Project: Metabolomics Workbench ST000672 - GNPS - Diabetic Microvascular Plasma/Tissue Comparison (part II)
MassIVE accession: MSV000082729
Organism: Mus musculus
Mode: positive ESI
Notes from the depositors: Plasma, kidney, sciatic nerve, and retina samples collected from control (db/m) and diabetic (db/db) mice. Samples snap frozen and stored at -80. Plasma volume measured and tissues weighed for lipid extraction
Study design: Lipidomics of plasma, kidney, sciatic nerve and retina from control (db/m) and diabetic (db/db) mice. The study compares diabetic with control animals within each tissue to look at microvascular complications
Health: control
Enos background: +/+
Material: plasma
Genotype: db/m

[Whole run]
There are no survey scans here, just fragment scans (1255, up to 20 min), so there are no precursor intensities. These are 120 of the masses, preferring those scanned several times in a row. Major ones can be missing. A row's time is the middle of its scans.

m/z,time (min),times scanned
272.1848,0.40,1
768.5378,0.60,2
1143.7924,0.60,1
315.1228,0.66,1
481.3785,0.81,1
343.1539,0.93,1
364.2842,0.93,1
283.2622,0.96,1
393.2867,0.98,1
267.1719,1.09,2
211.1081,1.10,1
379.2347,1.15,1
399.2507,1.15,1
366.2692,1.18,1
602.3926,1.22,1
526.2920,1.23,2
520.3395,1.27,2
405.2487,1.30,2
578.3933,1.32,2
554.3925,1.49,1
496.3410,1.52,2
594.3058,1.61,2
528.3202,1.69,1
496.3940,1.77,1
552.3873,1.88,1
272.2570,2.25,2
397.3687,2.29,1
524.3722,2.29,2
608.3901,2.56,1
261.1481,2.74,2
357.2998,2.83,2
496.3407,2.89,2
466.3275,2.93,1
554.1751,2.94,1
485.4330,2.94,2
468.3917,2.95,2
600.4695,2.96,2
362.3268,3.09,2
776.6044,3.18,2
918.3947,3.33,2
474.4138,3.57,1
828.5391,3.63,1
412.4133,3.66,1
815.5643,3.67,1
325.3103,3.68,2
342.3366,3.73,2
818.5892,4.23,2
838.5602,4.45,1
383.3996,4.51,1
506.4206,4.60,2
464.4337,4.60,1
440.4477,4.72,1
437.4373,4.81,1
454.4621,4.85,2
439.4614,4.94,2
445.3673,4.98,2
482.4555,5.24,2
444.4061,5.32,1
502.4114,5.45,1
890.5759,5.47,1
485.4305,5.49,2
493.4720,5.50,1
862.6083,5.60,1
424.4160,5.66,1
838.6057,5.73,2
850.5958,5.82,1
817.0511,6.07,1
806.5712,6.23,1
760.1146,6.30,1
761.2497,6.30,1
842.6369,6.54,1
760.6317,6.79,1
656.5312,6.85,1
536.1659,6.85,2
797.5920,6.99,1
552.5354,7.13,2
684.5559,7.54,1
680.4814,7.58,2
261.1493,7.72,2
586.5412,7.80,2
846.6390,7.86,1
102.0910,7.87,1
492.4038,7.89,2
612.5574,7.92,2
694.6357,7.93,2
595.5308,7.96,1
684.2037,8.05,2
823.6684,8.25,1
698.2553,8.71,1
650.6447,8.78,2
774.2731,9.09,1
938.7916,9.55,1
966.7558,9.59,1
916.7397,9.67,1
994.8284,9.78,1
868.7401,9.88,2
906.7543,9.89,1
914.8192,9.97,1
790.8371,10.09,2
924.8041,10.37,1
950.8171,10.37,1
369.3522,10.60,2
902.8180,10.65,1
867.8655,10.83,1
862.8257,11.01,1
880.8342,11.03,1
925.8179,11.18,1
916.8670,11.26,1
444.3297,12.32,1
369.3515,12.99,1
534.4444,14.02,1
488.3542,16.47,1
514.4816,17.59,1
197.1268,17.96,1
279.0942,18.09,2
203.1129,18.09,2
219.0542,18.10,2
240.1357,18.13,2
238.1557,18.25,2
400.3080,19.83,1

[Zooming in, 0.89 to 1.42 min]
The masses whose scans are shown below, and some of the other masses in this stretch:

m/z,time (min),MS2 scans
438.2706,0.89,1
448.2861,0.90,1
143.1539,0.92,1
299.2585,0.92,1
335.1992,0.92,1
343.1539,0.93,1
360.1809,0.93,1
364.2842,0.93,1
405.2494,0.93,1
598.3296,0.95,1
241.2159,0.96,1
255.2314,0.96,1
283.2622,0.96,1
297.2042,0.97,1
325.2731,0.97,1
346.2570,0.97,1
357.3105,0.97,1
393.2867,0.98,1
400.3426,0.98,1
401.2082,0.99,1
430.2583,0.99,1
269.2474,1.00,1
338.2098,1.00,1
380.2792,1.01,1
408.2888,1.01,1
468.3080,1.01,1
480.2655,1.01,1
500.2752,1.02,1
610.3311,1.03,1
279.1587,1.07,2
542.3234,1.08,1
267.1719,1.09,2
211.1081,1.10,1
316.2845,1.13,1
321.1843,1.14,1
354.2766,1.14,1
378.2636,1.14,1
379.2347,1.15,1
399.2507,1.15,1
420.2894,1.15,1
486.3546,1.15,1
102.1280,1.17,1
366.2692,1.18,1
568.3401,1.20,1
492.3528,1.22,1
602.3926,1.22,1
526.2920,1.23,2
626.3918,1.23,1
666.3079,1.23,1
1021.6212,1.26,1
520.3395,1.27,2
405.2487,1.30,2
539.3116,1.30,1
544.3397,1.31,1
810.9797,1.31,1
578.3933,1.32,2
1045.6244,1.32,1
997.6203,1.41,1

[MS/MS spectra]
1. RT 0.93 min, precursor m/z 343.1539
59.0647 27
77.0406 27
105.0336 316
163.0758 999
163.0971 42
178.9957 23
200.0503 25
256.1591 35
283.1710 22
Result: Tentatively Di(propylene glycol) dibenzoate, CC(COCC(C)OC(=O)c1ccccc1)OC(=O)c1ccccc1 (C20H22O5, [M+H]+). Confidence 0.68.
Peaks: m/z 163.0971 C7H15O4+; m/z 163.0758 C10H11O2+; m/z 105.0336 C7H5O+
Possible structures for C20H22O5 [M+H]+ (probability): Di(propylene glycol) dibenzoate, CC(COCC(C)OC(=O)c1ccccc1)OC(=O)c1ccccc1 (68%); 2-(2-benzoyloxypropoxy)propyl benzoate, CC(COC(=O)c1ccccc1)OCC(C)OC(=O)c1ccccc1 (9%); 3-(3-benzoyloxypropoxy)propyl benzoate, O=C(OCCCOCCCOC(=O)c1ccccc1)c1ccccc1 (8%); 2-(1-benzoyloxypropan-2-yloxy)propyl benzoate, CC(COC(=O)c1ccccc1)OC(C)COC(=O)c1ccccc1 (8%); not listed (7%)

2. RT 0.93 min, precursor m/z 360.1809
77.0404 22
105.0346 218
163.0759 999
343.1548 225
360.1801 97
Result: Comes out with scan 1, and together they fit one molecule, C20H22O5, as [M+H]+ there and [M+NH4]+ here. [M+NH4]+ of C20H22O5; a weak lead is Di(propylene glycol) dibenzoate, CC(COCC(C)OC(=O)c1ccccc1)OC(=O)c1ccccc1 or something close to it. Confidence 0.58.
Peaks: m/z 360.1801 C20H26NO5+ (precursor); m/z 343.1548 C20H23O5+ (loss of NH3); m/z 163.0759 C10H11O2+; m/z 105.0346 C7H5O+
Possible structures for C20H22O5 [M+NH4]+ (probability): Di(propylene glycol) dibenzoate, CC(COCC(C)OC(=O)c1ccccc1)OC(=O)c1ccccc1 (40%); 3-(3-benzoyloxypropoxy)propyl benzoate, O=C(OCCCOCCCOC(=O)c1ccccc1)c1ccccc1 (8%); 2-(2-benzoyloxypropoxy)propyl benzoate, CC(COC(=O)c1ccccc1)OCC(C)OC(=O)c1ccccc1 (4%); 2-(1-benzoyloxypropan-2-yloxy)propyl benzoate, CC(COC(=O)c1ccccc1)OC(C)COC(=O)c1ccccc1 (3%); not listed (45%)

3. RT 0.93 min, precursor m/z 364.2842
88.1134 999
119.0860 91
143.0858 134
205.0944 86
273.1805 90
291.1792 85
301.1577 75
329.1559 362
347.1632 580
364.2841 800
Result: By mass alone: 143.0858 C11H11+, 119.0860 C9H11+, 88.1134 C5H14N+. No formula scored well. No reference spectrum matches.

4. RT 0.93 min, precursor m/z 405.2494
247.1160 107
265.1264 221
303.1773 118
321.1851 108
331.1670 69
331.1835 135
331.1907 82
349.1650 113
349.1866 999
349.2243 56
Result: Losses from the precursor: C4H8 to 349.1866. No formula scored well. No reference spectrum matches.

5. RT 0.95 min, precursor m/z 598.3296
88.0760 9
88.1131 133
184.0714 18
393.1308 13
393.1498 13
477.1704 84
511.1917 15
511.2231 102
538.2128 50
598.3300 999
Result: By mass alone: 88.1131 C5H14N+, 88.0760 C4H10NO+. No formula scored well. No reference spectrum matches.

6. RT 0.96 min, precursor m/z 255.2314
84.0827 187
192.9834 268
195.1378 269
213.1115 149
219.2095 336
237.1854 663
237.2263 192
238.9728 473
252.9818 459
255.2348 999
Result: No formula scored well. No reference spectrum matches.

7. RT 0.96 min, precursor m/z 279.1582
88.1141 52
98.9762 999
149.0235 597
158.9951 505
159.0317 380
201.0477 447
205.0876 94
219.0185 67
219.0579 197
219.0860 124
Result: Reads as calcium adduct ion (CaC10H27N2O4+). Confidence 0.73.

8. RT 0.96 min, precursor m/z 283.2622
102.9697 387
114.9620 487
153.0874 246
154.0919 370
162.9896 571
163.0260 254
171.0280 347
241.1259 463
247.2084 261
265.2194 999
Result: No formula scored well. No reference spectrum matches.

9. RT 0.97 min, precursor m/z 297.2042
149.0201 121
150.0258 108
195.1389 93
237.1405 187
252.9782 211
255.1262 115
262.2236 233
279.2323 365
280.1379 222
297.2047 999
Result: No formula scored well. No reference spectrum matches.

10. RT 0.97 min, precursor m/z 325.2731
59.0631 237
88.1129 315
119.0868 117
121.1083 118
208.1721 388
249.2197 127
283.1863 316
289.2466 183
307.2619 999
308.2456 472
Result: Losses from the precursor: H2O to 307.2619. By mass alone: 119.0868 C9H11+, 88.1129 C5H14N+. No formula scored well. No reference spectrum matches.

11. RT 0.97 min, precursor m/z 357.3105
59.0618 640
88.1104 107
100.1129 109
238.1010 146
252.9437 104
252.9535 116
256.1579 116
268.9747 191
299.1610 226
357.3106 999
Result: Ion formula probably C20H41N2O3+.

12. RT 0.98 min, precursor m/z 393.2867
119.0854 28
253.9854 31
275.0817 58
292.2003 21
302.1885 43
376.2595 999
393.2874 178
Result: Tentatively CC(C)(C)C(=O)Nc1cc(NC(=O)C(C)(C)C)cc(NC(=O)C(C)(C)C)c1 (C21H33N3O3, [M+NH4]+). A better scan would help confirm this. Confidence 0.60.
Peaks: m/z 393.2874 C21H37N4O3+ (precursor); m/z 376.2595 C21H34N3O3+ (loss of NH3)
Possible structures for C21H33N3O3 [M+NH4]+ (probability): CC(C)(C)C(=O)Nc1cc(NC(=O)C(C)(C)C)cc(NC(=O)C(C)(C)C)c1 (60%); N-[3,5-bis(2-methylbutanoylamino)phenyl]-2-methylbutanamide, CCC(C)C(=O)Nc1cc(NC(=O)C(C)CC)cc(NC(=O)C(C)CC)c1 (4%); not listed (36%)

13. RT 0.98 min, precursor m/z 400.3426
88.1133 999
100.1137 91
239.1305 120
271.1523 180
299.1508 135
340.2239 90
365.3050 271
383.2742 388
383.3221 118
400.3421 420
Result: The ion is C23H46NO4+. Confidence 0.98.
Peaks: m/z 400.3421 C23H46NO4+ (precursor); m/z 365.3050 C23H41O3+ (loss of H2O + NH3); m/z 88.1133 C5H14N+

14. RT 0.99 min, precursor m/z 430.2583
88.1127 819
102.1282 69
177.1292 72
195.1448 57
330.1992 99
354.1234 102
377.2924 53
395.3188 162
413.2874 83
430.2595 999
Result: By mass alone: 102.1282 C6H16N+, 88.1127 C5H14N+. No formula scored well. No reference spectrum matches.

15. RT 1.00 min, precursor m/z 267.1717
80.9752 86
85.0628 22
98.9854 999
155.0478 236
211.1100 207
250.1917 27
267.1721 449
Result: [M+H]+ of C12H27O4P: Tributyl phosphate, CCCCOP(=O)(OCCCC)OCCCC. Confidence 0.92.
Peaks: m/z 267.1721 C12H28O4P+ (precursor); m/z 211.1100 C8H20O4P+ from *OP(=O)(OCCCC)OCCCC; m/z 155.0478 C4H12O4P+; m/z 98.9854 H4O4P+
Possible structures for C12H27O4P [M+H]+ (probability): Tributyl phosphate, CCCCOP(=O)(OCCCC)OCCCC (92%); not listed (8%)

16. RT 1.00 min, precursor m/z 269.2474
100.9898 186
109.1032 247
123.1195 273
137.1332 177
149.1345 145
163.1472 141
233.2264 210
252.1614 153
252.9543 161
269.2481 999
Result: The ion is C17H33O2+.

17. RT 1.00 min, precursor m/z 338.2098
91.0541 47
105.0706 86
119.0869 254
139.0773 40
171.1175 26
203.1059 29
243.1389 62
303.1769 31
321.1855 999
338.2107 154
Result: The ion is C22H28NO2+. Confidence 1.00.
Peaks: m/z 338.2107 C22H28NO2+ (precursor); m/z 321.1855 C22H25O2+ (loss of NH3); m/z 243.1389 C16H19O2+ (loss of C6H9N); m/z 119.0869 C9H11+; m/z 105.0706 C8H9+; m/z 91.0541 C7H7+

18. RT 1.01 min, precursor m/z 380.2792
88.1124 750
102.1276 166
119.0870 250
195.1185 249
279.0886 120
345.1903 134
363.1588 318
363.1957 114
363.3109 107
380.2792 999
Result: Ion formula probably C22H38NO4+. A better scan would help confirm this. Confidence 0.75.
Peaks: m/z 380.2792 C22H38NO4+ (precursor); m/z 195.1185 C15H15+; m/z 119.0870 C9H11+; m/z 102.1276 C6H16N+; m/z 88.1124 C5H14N+

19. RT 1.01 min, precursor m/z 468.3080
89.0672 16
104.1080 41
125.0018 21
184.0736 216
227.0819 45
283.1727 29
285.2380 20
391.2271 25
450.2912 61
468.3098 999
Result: Fragments are those of a lysophosphatidylcholine. Mass fits LPC 14:0, C22H46NO7P, as [M+H]+. Branching and the place of the chain on the backbone are not determined.
Peaks: m/z 468.3098 C22H47NO7P+ (precursor); m/z 391.2271 C19H36O6P+; m/z 184.0736 C5H15NO4P+; m/z 104.1080 C5H14NO+

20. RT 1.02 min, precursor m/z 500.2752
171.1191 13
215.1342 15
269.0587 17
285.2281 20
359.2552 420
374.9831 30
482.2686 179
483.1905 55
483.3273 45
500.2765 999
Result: Ion formula probably C25H43NO7P+. A better scan would help confirm this.

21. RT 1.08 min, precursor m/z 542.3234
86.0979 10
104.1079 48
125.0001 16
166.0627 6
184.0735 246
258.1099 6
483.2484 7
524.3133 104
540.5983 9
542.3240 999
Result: LPC 20:5, C28H48NO7P, [M+H]+ (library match).
Peaks: m/z 542.3240 C28H49NO7P+ (precursor); m/z 524.3133 C28H47NO6P+ (loss of H2O); m/z 258.1099 C8H21NO6P+; m/z 184.0735 C5H15NO4P+; m/z 125.0001 C2H6O4P+; m/z 104.1079 C5H14NO+

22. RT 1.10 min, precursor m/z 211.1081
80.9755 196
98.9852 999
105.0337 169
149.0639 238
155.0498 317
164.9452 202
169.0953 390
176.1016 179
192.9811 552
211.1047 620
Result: No formula scored well. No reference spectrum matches.

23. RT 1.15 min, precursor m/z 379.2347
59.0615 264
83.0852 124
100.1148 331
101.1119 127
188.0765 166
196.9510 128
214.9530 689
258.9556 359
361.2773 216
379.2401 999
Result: By mass alone: 83.0852 C6H11+, 59.0615 C2H7N2+. No formula scored well. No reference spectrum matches.

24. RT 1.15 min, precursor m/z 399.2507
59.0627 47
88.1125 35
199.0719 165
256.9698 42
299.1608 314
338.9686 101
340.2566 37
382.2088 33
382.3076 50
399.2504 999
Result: The ion is C18H40O7P+. A better scan would help confirm this.

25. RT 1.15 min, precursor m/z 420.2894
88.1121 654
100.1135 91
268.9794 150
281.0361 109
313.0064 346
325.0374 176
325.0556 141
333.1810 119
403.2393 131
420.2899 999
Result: By mass alone: 100.1135 C6H14N+, 88.1121 C5H14N+. No formula scored well. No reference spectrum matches.

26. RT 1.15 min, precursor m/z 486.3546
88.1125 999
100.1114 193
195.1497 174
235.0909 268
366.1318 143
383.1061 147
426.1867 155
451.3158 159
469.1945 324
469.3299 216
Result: Losses from the precursor: NH3 to 469.3299. By mass alone: 100.1114 C6H14N+, 88.1125 C5H14N+. No formula scored well. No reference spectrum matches.

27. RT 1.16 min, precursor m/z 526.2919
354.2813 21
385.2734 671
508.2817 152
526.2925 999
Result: LPE 22:6, C27H44NO7P, [M+H]+; lysophosphatidylethanolamine by its class-specific fragments.
Peaks: m/z 526.2925 C27H45NO7P+ (precursor); m/z 508.2817 C27H43NO6P+ (loss of H2O)

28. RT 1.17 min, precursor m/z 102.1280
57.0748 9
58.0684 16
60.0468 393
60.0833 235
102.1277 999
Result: Ion formula probably C6H16N+.

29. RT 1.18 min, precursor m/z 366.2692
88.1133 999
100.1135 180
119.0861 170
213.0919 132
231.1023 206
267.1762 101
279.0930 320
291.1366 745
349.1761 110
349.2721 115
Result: By mass alone: 119.0861 C9H11+, 100.1135 C6H14N+, 88.1133 C5H14N+. No formula scored well. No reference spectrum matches.

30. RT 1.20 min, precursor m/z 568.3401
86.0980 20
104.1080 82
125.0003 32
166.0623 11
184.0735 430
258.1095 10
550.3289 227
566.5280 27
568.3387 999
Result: Fragments are those of a lysophosphatidylcholine. Mass fits LPC 22:6, C30H50NO7P, as [M+H]+.
Peaks: m/z 568.3387 C30H51NO7P+ (precursor); m/z 550.3289 C30H49NO6P+ (loss of H2O); m/z 184.0735 C5H15NO4P+; m/z 125.0003 C2H6O4P+; m/z 104.1080 C5H14NO+

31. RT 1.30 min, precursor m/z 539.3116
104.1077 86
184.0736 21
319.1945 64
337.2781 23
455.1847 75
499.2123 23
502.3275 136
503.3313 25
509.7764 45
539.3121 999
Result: By mass alone: 104.1077 C5H14NO+. Commonly read as 104.1077 (choline), though other structures fit. No formula scored well. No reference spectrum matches.

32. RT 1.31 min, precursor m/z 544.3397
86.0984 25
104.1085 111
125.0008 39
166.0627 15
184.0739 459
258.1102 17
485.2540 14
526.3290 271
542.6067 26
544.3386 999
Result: LPC 20:4, C28H50NO7P, [M+H]+; lysophosphatidylcholine by its class-specific fragments.
Peaks: m/z 544.3386 C28H51NO7P+ (precursor); m/z 526.3290 C28H49NO6P+ (loss of H2O); m/z 184.0739 C5H15NO4P+; m/z 125.0008 C2H6O4P+

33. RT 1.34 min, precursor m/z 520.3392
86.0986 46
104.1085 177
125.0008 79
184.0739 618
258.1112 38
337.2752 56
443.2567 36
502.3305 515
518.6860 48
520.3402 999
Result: [M+H]+ of LPC 18:2, C26H50NO7P (rule-based lipid annotation). The chain is known only by its carbons and double bonds.
Peaks: m/z 520.3402 C26H51NO7P+ (precursor); m/z 502.3305 C26H49NO6P+ (loss of H2O); m/z 443.2567 C23H40O6P+; m/z 337.2752 C21H37O3+; m/z 258.1112 C8H21NO6P+; m/z 184.0739 C5H15NO4P+; m/z 125.0008 C2H6O4P+

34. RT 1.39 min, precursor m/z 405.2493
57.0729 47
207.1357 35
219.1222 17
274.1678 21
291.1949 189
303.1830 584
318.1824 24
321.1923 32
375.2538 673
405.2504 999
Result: Candidate ion formulas, none certain: C21H33N4O4+ 0.08. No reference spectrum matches.

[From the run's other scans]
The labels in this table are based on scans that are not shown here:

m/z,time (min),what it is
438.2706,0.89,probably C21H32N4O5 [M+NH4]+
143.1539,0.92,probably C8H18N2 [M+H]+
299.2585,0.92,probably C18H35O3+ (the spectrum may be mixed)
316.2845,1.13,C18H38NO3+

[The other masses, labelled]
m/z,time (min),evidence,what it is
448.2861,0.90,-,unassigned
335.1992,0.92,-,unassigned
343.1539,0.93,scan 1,"tentatively Di(propylene glycol) dibenzoate, C20H22O5 [M+H]+, usually a lab contaminant"
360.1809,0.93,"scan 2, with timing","probably [M+NH4]+ of the molecule that gives 343.1539 (tentatively Di(propylene glycol) dibenzoate), usually a lab contaminant"
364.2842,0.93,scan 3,unassigned
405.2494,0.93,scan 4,unassigned
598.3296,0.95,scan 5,unassigned
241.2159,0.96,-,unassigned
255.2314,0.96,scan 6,unassigned
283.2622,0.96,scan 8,unassigned
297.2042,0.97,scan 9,unassigned
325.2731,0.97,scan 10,unassigned
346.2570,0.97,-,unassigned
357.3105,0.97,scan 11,tentatively C20H41N2O3+
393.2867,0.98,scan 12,"tentatively CC(C)(C)C(=O)Nc1cc(NC(=O)C(C)(C)C)cc(NC(=O)C(C)(C)C)c1, C21H33N3O3 [M+NH4]+, usually a lab contaminant"
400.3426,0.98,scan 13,C23H46NO4+
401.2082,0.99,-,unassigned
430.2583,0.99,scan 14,unassigned
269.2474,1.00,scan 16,probably C17H33O2+
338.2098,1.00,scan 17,C22H28NO2+
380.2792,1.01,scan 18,tentatively C22H38NO4+
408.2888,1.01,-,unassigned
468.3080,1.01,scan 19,"LPC 14:0, C22H46NO7P [M+H]+"
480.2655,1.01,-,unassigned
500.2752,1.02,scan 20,tentatively C25H43NO7P+
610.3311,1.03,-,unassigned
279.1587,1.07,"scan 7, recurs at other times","probably a calcium adduct ion (perhaps background, or a peak's tail)"
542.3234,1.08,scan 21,"putatively LPC 20:5, C28H48NO7P [M+H]+"
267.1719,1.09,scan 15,"Tributyl phosphate, C12H27O4P [M+H]+, usually a lab contaminant"
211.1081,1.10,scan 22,unassigned
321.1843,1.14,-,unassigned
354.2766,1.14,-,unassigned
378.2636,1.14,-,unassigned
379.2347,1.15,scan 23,unassigned
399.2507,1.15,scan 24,probably C18H40O7P+
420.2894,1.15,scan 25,unassigned
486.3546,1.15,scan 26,unassigned
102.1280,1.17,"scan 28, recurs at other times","tentatively C6H16N+ (perhaps background, or a peak's tail)"
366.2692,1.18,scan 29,unassigned
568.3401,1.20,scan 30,"LPC 22:6, C30H50NO7P [M+H]+"
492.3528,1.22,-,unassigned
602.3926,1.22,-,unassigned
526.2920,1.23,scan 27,"LPE 22:6, C27H44NO7P [M+H]+"
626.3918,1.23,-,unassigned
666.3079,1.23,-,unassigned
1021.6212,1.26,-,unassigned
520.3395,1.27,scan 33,"LPC 18:2, C26H50NO7P [M+H]+"
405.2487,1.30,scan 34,unassigned
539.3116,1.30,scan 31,unassigned
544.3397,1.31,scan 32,"LPC 20:4, C28H50NO7P [M+H]+"
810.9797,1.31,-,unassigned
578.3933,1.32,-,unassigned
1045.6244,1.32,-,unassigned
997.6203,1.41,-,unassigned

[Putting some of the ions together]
- At 0.93 min, 2 masses probably come from one molecule, tentatively Di(propylene glycol) dibenzoate (C20H22O5), usually a lab contaminant: 343.1539 [M+H]+ and 360.1809 [M+NH4]+.